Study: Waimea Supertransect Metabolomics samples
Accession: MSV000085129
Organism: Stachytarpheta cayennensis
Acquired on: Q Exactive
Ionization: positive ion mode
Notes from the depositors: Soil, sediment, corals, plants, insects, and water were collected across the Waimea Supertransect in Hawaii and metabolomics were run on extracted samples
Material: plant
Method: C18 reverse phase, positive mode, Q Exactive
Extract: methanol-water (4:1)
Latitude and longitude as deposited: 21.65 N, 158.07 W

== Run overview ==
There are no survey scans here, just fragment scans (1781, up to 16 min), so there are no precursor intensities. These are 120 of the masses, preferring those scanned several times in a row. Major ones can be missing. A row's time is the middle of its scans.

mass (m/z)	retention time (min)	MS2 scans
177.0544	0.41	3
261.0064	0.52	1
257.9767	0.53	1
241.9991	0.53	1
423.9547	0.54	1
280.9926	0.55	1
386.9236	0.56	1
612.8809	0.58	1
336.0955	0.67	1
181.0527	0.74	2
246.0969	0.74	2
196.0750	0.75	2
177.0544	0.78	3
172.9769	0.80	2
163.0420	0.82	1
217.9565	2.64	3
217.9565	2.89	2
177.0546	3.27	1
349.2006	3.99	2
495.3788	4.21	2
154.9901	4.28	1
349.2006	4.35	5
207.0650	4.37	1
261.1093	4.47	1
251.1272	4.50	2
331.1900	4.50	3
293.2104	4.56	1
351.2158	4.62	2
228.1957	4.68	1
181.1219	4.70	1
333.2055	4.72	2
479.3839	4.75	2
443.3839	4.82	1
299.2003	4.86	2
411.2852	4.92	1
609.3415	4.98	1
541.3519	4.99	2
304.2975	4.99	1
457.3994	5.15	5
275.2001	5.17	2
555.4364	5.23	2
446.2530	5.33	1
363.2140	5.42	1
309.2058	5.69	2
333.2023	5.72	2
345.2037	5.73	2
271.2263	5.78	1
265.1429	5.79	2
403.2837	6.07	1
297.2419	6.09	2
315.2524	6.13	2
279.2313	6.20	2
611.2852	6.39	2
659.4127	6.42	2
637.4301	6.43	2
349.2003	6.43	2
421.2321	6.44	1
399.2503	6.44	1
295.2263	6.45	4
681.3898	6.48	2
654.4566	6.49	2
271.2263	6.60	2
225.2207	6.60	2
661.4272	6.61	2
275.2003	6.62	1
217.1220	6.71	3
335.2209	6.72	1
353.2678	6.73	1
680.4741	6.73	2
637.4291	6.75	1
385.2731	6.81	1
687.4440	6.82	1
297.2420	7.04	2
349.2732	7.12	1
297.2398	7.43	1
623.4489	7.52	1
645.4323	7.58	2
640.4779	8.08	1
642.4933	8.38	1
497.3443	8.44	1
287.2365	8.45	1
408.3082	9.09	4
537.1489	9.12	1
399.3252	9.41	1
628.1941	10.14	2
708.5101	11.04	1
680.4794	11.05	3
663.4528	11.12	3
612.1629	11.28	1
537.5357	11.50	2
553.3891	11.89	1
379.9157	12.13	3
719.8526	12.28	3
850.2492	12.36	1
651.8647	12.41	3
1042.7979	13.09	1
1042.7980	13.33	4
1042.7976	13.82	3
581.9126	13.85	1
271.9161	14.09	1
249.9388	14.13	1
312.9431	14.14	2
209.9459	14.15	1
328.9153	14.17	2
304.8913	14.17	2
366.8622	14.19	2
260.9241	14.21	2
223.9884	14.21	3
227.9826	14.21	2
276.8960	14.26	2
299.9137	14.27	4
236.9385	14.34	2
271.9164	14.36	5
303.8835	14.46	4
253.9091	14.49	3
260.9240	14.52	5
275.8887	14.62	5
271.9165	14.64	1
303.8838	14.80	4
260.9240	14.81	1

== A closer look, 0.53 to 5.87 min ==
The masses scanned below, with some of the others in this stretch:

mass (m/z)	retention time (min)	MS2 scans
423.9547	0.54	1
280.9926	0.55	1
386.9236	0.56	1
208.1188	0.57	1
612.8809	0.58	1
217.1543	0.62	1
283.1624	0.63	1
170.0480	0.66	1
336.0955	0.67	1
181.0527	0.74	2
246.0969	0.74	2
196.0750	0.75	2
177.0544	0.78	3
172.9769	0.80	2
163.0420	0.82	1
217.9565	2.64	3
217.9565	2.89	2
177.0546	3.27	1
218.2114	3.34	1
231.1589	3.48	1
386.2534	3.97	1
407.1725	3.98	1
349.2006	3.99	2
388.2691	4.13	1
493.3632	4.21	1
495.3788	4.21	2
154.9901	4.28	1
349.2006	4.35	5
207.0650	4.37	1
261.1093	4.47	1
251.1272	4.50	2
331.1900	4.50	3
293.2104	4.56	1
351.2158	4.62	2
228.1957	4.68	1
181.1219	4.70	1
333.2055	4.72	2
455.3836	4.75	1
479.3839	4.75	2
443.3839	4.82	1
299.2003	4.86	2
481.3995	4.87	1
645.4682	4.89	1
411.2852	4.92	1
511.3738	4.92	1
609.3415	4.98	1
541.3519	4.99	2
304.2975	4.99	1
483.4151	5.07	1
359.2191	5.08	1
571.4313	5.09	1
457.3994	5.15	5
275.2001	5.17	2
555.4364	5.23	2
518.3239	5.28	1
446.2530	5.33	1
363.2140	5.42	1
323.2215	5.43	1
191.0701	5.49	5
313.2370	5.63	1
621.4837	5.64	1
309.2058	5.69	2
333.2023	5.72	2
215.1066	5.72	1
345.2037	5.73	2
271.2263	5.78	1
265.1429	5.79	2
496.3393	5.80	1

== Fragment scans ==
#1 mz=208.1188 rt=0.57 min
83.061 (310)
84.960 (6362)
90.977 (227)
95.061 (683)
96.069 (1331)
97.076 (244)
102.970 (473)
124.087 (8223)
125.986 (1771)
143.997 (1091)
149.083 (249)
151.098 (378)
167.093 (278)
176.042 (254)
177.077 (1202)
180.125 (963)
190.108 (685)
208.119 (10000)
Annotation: Tentative composition C9H14N5O+.
Assigned peaks:
- 95.061: C5H7N2+ (C4H7N3O lost)
- 124.087: C6H10N3+ (C3H4N2O lost)
- 151.098: C7H11N4+ (C2H3NO lost)
- 177.077: C8H9N4O+ (CH5N lost)
- 180.125: C8H14N5+ (CO lost)
- 190.108: C9H12N5+ (H2O lost)
- 208.119: C9H14N5O+ (precursor)

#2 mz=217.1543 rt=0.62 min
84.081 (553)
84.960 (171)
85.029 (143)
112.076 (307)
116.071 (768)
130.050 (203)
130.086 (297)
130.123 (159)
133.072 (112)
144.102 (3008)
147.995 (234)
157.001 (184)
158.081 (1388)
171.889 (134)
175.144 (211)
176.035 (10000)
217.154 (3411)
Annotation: Composition C10H21N2O3+; not identified further. A better scan would help confirm this.

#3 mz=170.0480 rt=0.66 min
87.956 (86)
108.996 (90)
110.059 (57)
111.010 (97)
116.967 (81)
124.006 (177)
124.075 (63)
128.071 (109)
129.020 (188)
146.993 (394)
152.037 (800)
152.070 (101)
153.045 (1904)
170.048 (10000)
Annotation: Precursor loses H2O to 152.037. Formula candidates: C4H12NO4S+ 0.87. Top candidate: [M+H]+ of C4H11NO4S. If C4H12NO4S+: assigned product ions: 152.037 C4H10NO3S+, 124.006 C2H6NO3S+, 108.996 C2H5O3S+. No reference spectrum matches.

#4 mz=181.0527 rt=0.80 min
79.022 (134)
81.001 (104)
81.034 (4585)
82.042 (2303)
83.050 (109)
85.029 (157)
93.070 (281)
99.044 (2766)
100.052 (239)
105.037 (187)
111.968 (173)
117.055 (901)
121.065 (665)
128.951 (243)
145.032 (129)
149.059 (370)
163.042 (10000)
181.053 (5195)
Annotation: Tentative composition C6H13O4S+. Another ion of the same compound would help confirm this.
Assigned peaks:
- 81.034: C5H5O+
- 99.044: C5H7O2+
- 117.055: C5H9O3+ (CH4OS lost)
- 163.042: C6H11O3S+ (H2O lost)
- 181.053: C6H13O4S+ (precursor)

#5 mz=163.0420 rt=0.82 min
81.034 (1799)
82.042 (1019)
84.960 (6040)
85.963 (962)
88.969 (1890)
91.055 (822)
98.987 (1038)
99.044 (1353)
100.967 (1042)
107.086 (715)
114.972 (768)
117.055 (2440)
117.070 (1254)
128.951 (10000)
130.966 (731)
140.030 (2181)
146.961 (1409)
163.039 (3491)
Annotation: By mass alone: 117.055 C5H9O3+, 99.044 C5H7O2+. No formula scored well. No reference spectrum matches.

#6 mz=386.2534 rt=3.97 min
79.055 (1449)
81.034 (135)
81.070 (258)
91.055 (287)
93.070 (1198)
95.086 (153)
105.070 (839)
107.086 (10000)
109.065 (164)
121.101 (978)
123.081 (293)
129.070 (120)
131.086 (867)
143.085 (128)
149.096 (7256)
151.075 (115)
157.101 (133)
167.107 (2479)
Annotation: Composition C20H36NO6+; not identified further. Another ion of the same compound would help confirm this.
Assigned peaks:
- 79.055: C6H7+
- 93.070: C7H9+
- 105.070: C8H9+
- 107.086: C8H11+
- 121.101: C9H13+
- 131.086: C10H11+
- 149.096: C10H13O+
- 167.107: C10H15O2+

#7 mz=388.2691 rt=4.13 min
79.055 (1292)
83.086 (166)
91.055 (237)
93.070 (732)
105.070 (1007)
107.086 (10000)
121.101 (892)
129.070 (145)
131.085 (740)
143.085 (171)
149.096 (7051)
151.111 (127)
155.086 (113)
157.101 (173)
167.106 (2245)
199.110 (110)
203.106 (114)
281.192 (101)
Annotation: Tentative composition C20H38NO6+.
Assigned peaks:
- 79.055: C6H7+
- 93.070: C7H9+
- 105.070: C8H9+
- 107.086: C8H11+
- 121.101: C9H13+
- 131.085: C10H11+
- 149.096: C10H13O+
- 167.106: C10H15O2+

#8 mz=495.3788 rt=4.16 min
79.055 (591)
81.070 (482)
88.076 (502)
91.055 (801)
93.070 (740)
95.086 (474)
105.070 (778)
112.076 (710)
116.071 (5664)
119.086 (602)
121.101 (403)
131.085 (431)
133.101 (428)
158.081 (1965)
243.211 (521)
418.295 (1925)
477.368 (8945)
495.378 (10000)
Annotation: Tentative composition C28H51N2O5+.
Assigned peaks:
- 79.055: C6H7+
- 81.070: C6H9+
- 88.076: C4H10NO+
- 91.055: C7H7+
- 93.070: C7H9+
- 95.086: C7H11+
- 105.070: C8H9+
- 112.076: C6H10NO+
- 116.071: C5H10NO2+
- 119.086: C9H11+
- 121.101: C9H13+
- 131.085: C10H11+
- 133.101: C10H13+
- 158.081: C7H12NO3+
- 243.211: C18H27+
- 418.295: C25H40NO4+
- 477.368: C28H49N2O4+ (H2O lost)
- 495.378: C28H51N2O5+ (precursor)

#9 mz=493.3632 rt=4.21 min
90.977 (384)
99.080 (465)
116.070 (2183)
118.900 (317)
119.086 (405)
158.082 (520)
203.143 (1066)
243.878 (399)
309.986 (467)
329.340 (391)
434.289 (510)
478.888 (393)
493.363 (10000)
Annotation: Tentative composition C28H49N2O5+.
Assigned peaks:
- 99.080: C6H11O+
- 116.070: C5H10NO2+
- 119.086: C9H11+
- 158.082: C7H12NO3+
- 203.143: C14H19O+
- 493.363: C28H49N2O5+ (precursor)

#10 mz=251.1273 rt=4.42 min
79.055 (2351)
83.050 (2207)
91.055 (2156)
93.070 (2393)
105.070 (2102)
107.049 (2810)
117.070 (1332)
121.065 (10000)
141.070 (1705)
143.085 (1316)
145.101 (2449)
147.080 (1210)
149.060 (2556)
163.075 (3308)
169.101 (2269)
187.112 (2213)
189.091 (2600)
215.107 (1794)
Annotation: Composition C14H19O4+; not identified further.
Assigned peaks:
- 79.055: C6H7+ (C8H12O4 lost)
- 83.050: C5H7O+ (C9H12O3 lost)
- 91.055: C7H7+ (C7H12O4 lost)
- 93.070: C7H9+ (C7H10O4 lost)
- 105.070: C8H9+ (C6H10O4 lost)
- 107.049: C7H7O+ (C7H12O3 lost)
- 117.070: C9H9+ (C5H10O4 lost)
- 121.065: C8H9O+ (C6H10O3 lost)
- 141.070: C11H9+
- 143.085: C11H11+ (C3H8O4 lost)
- 145.101: C11H13+ (C3H6O4 lost)
- 147.080: C10H11O+ (C4H8O3 lost)
- 149.060: C9H9O2+ (C5H10O2 lost)
- 163.075: C10H11O2+ (C4H8O2 lost)
- 169.101: C13H13+
- 187.112: C13H15O+ (CH2O2 + H2O lost)
- 189.091: C12H13O2+ (C2H6O2 lost)
- 215.107: C14H15O2+ (2 H2O lost)

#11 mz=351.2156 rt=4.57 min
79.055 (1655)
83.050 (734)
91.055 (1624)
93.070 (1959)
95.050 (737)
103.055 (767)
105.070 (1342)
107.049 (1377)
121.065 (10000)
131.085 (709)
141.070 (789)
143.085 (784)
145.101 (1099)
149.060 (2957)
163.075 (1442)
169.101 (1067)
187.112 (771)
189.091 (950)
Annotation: Composition C20H31O5+; not identified further.
Assigned peaks:
- 79.055: C6H7+
- 83.050: C5H7O+
- 91.055: C7H7+
- 93.070: C7H9+
- 95.050: C6H7O+
- 103.055: C8H7+
- 105.070: C8H9+
- 107.049: C7H7O+
- 121.065: C8H9O+
- 131.085: C10H11+
- 141.070: C11H9+
- 143.085: C11H11+
- 145.101: C11H13+
- 149.060: C9H9O2+
- 163.075: C10H11O2+ (C10H20O3 lost)
- 169.101: C13H13+
- 187.112: C13H15O+ (C7H16O4 lost)
- 189.091: C12H13O2+ (C8H18O3 lost)

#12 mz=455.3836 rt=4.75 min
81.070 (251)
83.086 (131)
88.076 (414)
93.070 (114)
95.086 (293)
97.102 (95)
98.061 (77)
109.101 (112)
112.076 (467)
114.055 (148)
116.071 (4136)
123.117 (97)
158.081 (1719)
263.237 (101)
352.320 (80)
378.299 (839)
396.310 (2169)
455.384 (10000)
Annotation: Composition C26H51N2O4+; not identified further.
Assigned peaks:
- 81.070: C6H9+
- 88.076: C4H10NO+
- 95.086: C7H11+
- 112.076: C6H10NO+
- 116.071: C5H10NO2+
- 158.081: C7H12NO3+
- 396.310: C23H42NO4+ (C3H9N lost)
- 455.384: C26H51N2O4+ (precursor)

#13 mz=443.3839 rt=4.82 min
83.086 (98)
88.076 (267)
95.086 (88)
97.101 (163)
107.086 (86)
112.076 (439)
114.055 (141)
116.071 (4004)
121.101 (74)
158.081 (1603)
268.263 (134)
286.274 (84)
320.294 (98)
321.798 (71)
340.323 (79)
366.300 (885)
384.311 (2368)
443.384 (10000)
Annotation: Formula only (level 4): C25H50N2O4, [M+H]+.
Assigned peaks:
- 88.076: C4H10NO+
- 97.101: C7H13+
- 112.076: C6H10NO+
- 116.071: C5H10NO2+
- 158.081: C7H12NO3+
- 366.300: C22H40NO3+
- 384.311: C22H42NO4+ (C3H9N lost)
- 443.384: C25H51N2O4+ (precursor)

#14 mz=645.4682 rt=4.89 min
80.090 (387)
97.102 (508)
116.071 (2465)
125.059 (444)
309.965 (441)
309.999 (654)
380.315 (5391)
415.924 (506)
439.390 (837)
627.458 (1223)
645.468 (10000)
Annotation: Precursor loses H2O to 627.458. By mass alone: 116.071 C5H10NO2+, 97.102 C7H13+. No formula scored well. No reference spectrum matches.

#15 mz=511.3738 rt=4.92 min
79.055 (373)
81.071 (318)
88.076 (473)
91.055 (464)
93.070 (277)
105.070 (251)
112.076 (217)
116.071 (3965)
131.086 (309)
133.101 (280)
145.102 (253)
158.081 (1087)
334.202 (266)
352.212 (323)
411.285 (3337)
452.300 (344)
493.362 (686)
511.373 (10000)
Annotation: Tentative composition C28H51N2O6+.
Assigned peaks:
- 79.055: C6H7+
- 81.071: C6H9+
- 88.076: C4H10NO+
- 91.055: C7H7+
- 93.070: C7H9+
- 105.070: C8H9+
- 112.076: C6H10NO+
- 116.071: C5H10NO2+
- 131.086: C10H11+
- 133.101: C10H13+
- 145.102: C11H13+
- 158.081: C7H12NO3+
- 352.212: C19H30NO5+ (C9H21NO lost)
- 411.285: C22H39N2O5+ (C6H12O lost)
- 452.300: C25H42NO6+ (C3H9N lost)
- 511.373: C28H51N2O6+ (precursor)

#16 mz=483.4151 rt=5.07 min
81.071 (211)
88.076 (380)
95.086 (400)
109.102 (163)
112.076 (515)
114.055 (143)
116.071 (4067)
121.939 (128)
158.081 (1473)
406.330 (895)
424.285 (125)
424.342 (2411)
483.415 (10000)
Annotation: Tentative composition C28H55N2O4+. Class: Carboxylic acids and derivatives.
Assigned peaks:
- 81.071: C6H9+
- 88.076: C4H10NO+
- 95.086: C7H11+
- 109.102: C8H13+
- 112.076: C6H10NO+
- 116.071: C5H10NO2+
- 158.081: C7H12NO3+
- 424.342: C25H46NO4+ (C3H9N lost)
- 483.415: C28H55N2O4+ (precursor)

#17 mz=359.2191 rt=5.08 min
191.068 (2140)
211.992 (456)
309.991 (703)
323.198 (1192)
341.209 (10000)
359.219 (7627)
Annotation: Composition C20H32NaO4+; not identified further.
Assigned peaks:
- 191.068: C9H12NaO3+ (C11H20O lost)
- 341.209: C20H30NaO3+ (H2O lost)
- 359.219: C20H32NaO4+ (precursor)

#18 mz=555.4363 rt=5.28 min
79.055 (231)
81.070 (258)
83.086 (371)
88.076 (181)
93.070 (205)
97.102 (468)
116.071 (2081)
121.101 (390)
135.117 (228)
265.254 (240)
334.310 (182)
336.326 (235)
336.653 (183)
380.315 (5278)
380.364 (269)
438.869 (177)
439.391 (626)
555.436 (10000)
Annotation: Composition C31H59N2O6+; not identified further. Class: Carboxylic acids and derivatives.
Assigned peaks:
- 79.055: C6H7+
- 81.070: C6H9+
- 83.086: C6H11+
- 97.102: C7H13+
- 116.071: C5H10NO2+
- 121.101: C9H13+
- 135.117: C10H15+
- 265.254: C18H33O+
- 336.326: C22H42NO+
- 380.315: C23H42NO3+ (C8H17NO3 lost)
- 439.391: C26H51N2O3+ (C5H8O3 lost)
- 555.436: C31H59N2O6+ (precursor)

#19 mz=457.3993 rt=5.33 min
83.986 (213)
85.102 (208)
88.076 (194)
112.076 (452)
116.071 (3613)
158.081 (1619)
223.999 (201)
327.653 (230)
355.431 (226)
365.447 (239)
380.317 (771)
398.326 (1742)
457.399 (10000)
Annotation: Composition C26H53N2O4+; not identified further.
Assigned peaks:
- 85.102: C6H13+
- 88.076: C4H10NO+
- 112.076: C6H10NO+
- 116.071: C5H10NO2+
- 158.081: C7H12NO3+
- 380.317: C23H42NO3+
- 398.326: C23H44NO4+ (C3H9N lost)
- 457.399: C26H53N2O4+ (precursor)

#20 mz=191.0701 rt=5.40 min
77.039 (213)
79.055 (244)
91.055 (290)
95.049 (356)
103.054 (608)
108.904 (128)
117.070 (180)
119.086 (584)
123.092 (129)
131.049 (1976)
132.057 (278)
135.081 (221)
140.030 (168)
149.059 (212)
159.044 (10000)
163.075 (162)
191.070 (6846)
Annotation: Level 3: related to the [M+H-H2O]+ ion of Sinapyl alcohol, COc1cc(C=CCO)cc(OC)c1O, with -H2 (-2.0157 Da). 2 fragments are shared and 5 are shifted. Ion formula C11H11O3+. The formula is firmer than the structure.
Assigned peaks:
- 77.039: C6H5+ (C5H6O3 lost)
- 79.055: C6H7+ (C5H4O3 lost)
- 91.055: C7H7+ (C4H4O3 lost)
- 95.049: C6H7O+ (C5H4O2 lost)
- 103.054: C8H7+ (C3H4O3 lost)
- 117.070: C9H9+ (C2H2O3 lost)
- 119.086: C9H11+ (C2O3 lost)
- 131.049: C9H7O+ (C2H4O2 lost)
- 135.081: C9H11O+ (C2O2 lost)
- 149.059: C9H9O2+ (C2H2O lost)
- 159.044: C10H7O2+ (CH4O lost)
- 163.075: C10H11O2+ (CO lost)
- 191.070: C11H11O3+ (precursor)

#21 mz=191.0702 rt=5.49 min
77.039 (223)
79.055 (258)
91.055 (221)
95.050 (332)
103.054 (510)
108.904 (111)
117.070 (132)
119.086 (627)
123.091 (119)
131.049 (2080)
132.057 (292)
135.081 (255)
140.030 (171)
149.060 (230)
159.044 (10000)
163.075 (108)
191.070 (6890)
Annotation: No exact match. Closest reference: Sinapyl alcohol, COc1cc(C=CCO)cc(OC)c1O ([M+H-H2O]+ 193.0859), shifted by -2.0157 (-H2). 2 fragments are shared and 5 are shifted. That gives C11H11O3+. The formula is firmer than the structure.
Assigned peaks:
- 77.039: C6H5+ (C5H6O3 lost)
- 79.055: C6H7+ (C5H4O3 lost)
- 91.055: C7H7+ (C4H4O3 lost)
- 95.050: C6H7O+ (C5H4O2 lost)
- 103.054: C8H7+ (C3H4O3 lost)
- 117.070: C9H9+ (C2H2O3 lost)
- 119.086: C9H11+ (C2O3 lost)
- 131.049: C9H7O+ (C2H4O2 lost)
- 135.081: C9H11O+ (C2O2 lost)
- 149.060: C9H9O2+ (C2H2O lost)
- 159.044: C10H7O2+ (CH4O lost)
- 163.075: C10H11O2+ (CO lost)
- 191.070: C11H11O3+ (precursor)

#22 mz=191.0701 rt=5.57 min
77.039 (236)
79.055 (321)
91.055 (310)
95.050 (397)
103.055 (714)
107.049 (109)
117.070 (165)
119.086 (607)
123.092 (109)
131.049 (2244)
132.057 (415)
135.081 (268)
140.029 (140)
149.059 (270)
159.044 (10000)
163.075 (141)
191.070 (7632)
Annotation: Level 3: related to the [M+H-H2O]+ ion of Sinapyl alcohol, COc1cc(C=CCO)cc(OC)c1O, with -H2 (-2.0157 Da). (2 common, 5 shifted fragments) Ion formula C11H11O3+. The formula is firmer than the structure.
Assigned peaks:
- 77.039: C6H5+ (C5H6O3 lost)
- 79.055: C6H7+ (C5H4O3 lost)
- 91.055: C7H7+ (C4H4O3 lost)
- 95.050: C6H7O+ (C5H4O2 lost)
- 103.055: C8H7+ (C3H4O3 lost)
- 107.049: C7H7O+ (C4H4O2 lost)
- 117.070: C9H9+ (C2H2O3 lost)
- 119.086: C9H11+ (C2O3 lost)
- 131.049: C9H7O+ (C2H4O2 lost)
- 135.081: C9H11O+ (C2O2 lost)
- 149.059: C9H9O2+ (C2H2O lost)
- 159.044: C10H7O2+ (CH4O lost)
- 163.075: C10H11O2+ (CO lost)
- 191.070: C11H11O3+ (precursor)

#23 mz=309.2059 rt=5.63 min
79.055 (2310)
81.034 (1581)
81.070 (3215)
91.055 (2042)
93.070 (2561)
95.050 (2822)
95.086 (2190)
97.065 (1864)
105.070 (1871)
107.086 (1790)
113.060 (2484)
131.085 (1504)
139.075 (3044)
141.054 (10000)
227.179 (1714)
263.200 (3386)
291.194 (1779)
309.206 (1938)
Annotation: Composition C18H29O4+; not identified further.
Assigned peaks:
- 79.055: C6H7+
- 81.034: C5H5O+
- 81.070: C6H9+
- 91.055: C7H7+
- 93.070: C7H9+
- 95.050: C6H7O+
- 95.086: C7H11+
- 97.065: C6H9O+
- 105.070: C8H9+
- 107.086: C8H11+
- 113.060: C6H9O2+ (C12H20O2 lost)
- 131.085: C10H11+ (C8H18O4 lost)
- 139.075: C8H11O2+ (C10H18O2 lost)
- 141.054: C7H9O3+ (C11H20O lost)
- 263.200: C17H27O2+ (CH2O2 lost)
- 309.206: C18H29O4+ (precursor)

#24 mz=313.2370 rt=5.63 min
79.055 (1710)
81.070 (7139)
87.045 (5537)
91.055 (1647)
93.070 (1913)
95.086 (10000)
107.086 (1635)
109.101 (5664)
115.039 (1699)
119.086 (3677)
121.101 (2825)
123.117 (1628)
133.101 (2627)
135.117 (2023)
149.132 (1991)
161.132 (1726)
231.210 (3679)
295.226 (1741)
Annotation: Level 3: related to the [M+H-H2O]+ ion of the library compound, C=CCCCCCCCCCC=CC(O)CC(O)CO, with +CH2O2 (+46.0055 Da). 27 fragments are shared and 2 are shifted. That gives C18H33O4+. The scaffold is a hypothesis.
Assigned peaks:
- 79.055: C6H7+
- 81.070: C6H9+
- 87.045: C4H7O2+
- 91.055: C7H7+
- 93.070: C7H9+
- 95.086: C7H11+
- 107.086: C8H11+
- 109.101: C8H13+
- 119.086: C9H11+
- 121.101: C9H13+ (C9H20O4 lost)
- 133.101: C10H13+
- 135.117: C10H15+ (C8H18O4 lost)
- 149.132: C11H17+ (C7H16O4 lost)
- 161.132: C12H17+
- 231.210: C17H27+

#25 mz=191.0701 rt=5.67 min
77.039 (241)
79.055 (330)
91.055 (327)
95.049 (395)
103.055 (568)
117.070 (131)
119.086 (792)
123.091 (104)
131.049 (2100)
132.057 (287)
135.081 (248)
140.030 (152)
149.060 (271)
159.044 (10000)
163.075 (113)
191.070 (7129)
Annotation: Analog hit: Sinapyl alcohol | COc1cc(C=CCO)cc(OC)c1O | [M+H-H2O]+ | delta -2.0157 | -H2. 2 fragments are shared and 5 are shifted. That gives C11H11O3+. Treat the relationship as a lead only.
Assigned peaks:
- 77.039: C6H5+ (C5H6O3 lost)
- 79.055: C6H7+ (C5H4O3 lost)
- 91.055: C7H7+ (C4H4O3 lost)
- 95.049: C6H7O+ (C5H4O2 lost)
- 103.055: C8H7+ (C3H4O3 lost)
- 117.070: C9H9+ (C2H2O3 lost)
- 119.086: C9H11+ (C2O3 lost)
- 131.049: C9H7O+ (C2H4O2 lost)
- 135.081: C9H11O+ (C2O2 lost)
- 149.060: C9H9O2+ (C2H2O lost)
- 159.044: C10H7O2+ (CH4O lost)
- 163.075: C10H11O2+ (CO lost)
- 191.070: C11H11O3+ (precursor)

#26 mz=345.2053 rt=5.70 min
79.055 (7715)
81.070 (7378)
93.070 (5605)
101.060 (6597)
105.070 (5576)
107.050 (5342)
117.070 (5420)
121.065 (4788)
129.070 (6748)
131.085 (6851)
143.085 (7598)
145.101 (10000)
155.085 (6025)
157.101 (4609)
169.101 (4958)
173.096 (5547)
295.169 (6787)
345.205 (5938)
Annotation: Composition C21H29O4+; not identified further.
Assigned peaks:
- 79.055: C6H7+
- 81.070: C6H9+
- 93.070: C7H9+
- 101.060: C5H9O2+
- 105.070: C8H9+
- 107.050: C7H7O+
- 117.070: C9H9+
- 121.065: C8H9O+
- 129.070: C10H9+
- 131.085: C10H11+
- 143.085: C11H11+
- 145.101: C11H13+
- 155.085: C12H11+ (C9H18O4 lost)
- 157.101: C12H13+ (C9H16O4 lost)
- 169.101: C13H13+ (C8H16O4 lost)
- 173.096: C12H13O+ (C9H16O3 lost)
- 295.169: C20H23O2+
- 345.205: C21H29O4+ (precursor)

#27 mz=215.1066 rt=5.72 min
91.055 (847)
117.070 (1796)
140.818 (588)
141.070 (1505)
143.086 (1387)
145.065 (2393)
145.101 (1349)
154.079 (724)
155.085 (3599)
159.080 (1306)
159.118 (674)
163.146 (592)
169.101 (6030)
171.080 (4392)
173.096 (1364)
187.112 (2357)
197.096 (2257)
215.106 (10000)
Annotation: Composition C14H15O2+; not identified further.
Assigned peaks:
- 91.055: C7H7+ (C7H8O2 lost)
- 117.070: C9H9+ (C5H6O2 lost)
- 141.070: C11H9+ (C3H6O2 lost)
- 143.086: C11H11+ (C3H4O2 lost)
- 145.065: C10H9O+ (C4H6O lost)
- 145.101: C11H13+ (C3H2O2 lost)
- 154.079: C12H10+•
- 155.085: C12H11+ (C2H4O2 lost)
- 159.080: C11H11O+ (C3H4O lost)
- 159.118: C12H15+ (C2O2 lost)
- 169.101: C13H13+ (CH2O2 lost)
- 171.080: C12H11O+ (C2H4O lost)
- 173.096: C12H13O+ (C2H2O lost)
- 187.112: C13H15O+ (CO lost)
- 197.096: C14H13O+ (H2O lost)
- 215.106: C14H15O2+ (precursor)

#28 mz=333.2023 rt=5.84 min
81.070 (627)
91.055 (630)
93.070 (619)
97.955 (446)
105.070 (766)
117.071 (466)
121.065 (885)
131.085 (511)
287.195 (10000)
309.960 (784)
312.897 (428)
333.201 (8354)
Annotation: By mass alone: 131.085 C10H11+, 121.065 C8H9O+, 105.070 C8H9+, 93.070 C7H9+, 91.055 C7H7+, 81.070 C6H9+. No formula scored well. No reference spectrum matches.

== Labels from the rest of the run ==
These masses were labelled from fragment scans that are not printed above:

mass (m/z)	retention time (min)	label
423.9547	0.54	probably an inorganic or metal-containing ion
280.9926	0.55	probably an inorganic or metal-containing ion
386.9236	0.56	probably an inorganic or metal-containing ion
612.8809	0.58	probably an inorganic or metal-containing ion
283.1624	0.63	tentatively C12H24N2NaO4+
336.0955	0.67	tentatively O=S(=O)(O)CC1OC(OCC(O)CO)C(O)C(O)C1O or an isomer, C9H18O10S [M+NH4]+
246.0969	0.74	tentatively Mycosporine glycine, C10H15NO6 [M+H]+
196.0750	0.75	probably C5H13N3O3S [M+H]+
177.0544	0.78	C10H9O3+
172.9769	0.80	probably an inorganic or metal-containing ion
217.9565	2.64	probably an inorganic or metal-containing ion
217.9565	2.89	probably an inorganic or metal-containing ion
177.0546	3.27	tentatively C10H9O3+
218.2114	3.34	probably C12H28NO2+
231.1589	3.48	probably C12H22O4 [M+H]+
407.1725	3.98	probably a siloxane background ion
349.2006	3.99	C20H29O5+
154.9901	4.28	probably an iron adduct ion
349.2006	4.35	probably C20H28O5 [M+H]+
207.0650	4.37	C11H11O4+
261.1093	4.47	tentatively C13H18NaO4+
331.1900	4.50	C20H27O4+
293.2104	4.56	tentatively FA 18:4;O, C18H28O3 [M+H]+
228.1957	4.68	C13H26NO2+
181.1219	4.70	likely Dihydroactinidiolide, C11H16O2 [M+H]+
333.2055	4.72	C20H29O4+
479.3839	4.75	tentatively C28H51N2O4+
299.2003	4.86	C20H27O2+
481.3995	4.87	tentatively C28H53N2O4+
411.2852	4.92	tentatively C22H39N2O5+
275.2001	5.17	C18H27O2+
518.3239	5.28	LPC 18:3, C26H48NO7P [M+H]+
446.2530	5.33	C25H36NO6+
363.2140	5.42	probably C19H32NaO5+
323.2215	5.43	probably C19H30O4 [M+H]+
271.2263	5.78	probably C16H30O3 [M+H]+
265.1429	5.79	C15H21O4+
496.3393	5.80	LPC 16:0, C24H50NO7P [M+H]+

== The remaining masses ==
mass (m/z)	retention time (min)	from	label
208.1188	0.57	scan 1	tentatively C9H14N5O+
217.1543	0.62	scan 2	probably C10H21N2O3+
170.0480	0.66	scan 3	unlabelled
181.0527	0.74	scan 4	tentatively C6H13O4S+
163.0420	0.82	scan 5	unlabelled
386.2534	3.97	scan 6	probably C20H36NO6+
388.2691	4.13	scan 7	tentatively C20H38NO6+
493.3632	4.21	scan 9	tentatively C28H49N2O5+
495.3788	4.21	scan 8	tentatively C28H51N2O5+
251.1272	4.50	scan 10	C14H19O4+
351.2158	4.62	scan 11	C20H31O5+
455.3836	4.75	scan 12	C26H51N2O4+
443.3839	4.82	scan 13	probably C25H50N2O4 [M+H]+
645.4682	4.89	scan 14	unlabelled
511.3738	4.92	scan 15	tentatively C28H51N2O6+
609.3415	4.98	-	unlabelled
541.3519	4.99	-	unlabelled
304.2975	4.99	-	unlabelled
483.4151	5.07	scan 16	tentatively C28H55N2O4+
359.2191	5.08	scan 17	C20H32NaO4+
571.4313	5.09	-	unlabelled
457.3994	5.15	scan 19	C26H53N2O4+
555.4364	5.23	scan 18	C31H59N2O6+
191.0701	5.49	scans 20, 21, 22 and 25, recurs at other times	C11H11O3+ (perhaps background, or a peak's tail)
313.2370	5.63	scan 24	C18H33O4+
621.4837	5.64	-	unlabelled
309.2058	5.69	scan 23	C18H29O4+
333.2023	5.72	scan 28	unlabelled
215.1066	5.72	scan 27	C14H15O2+
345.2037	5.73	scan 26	C21H29O4+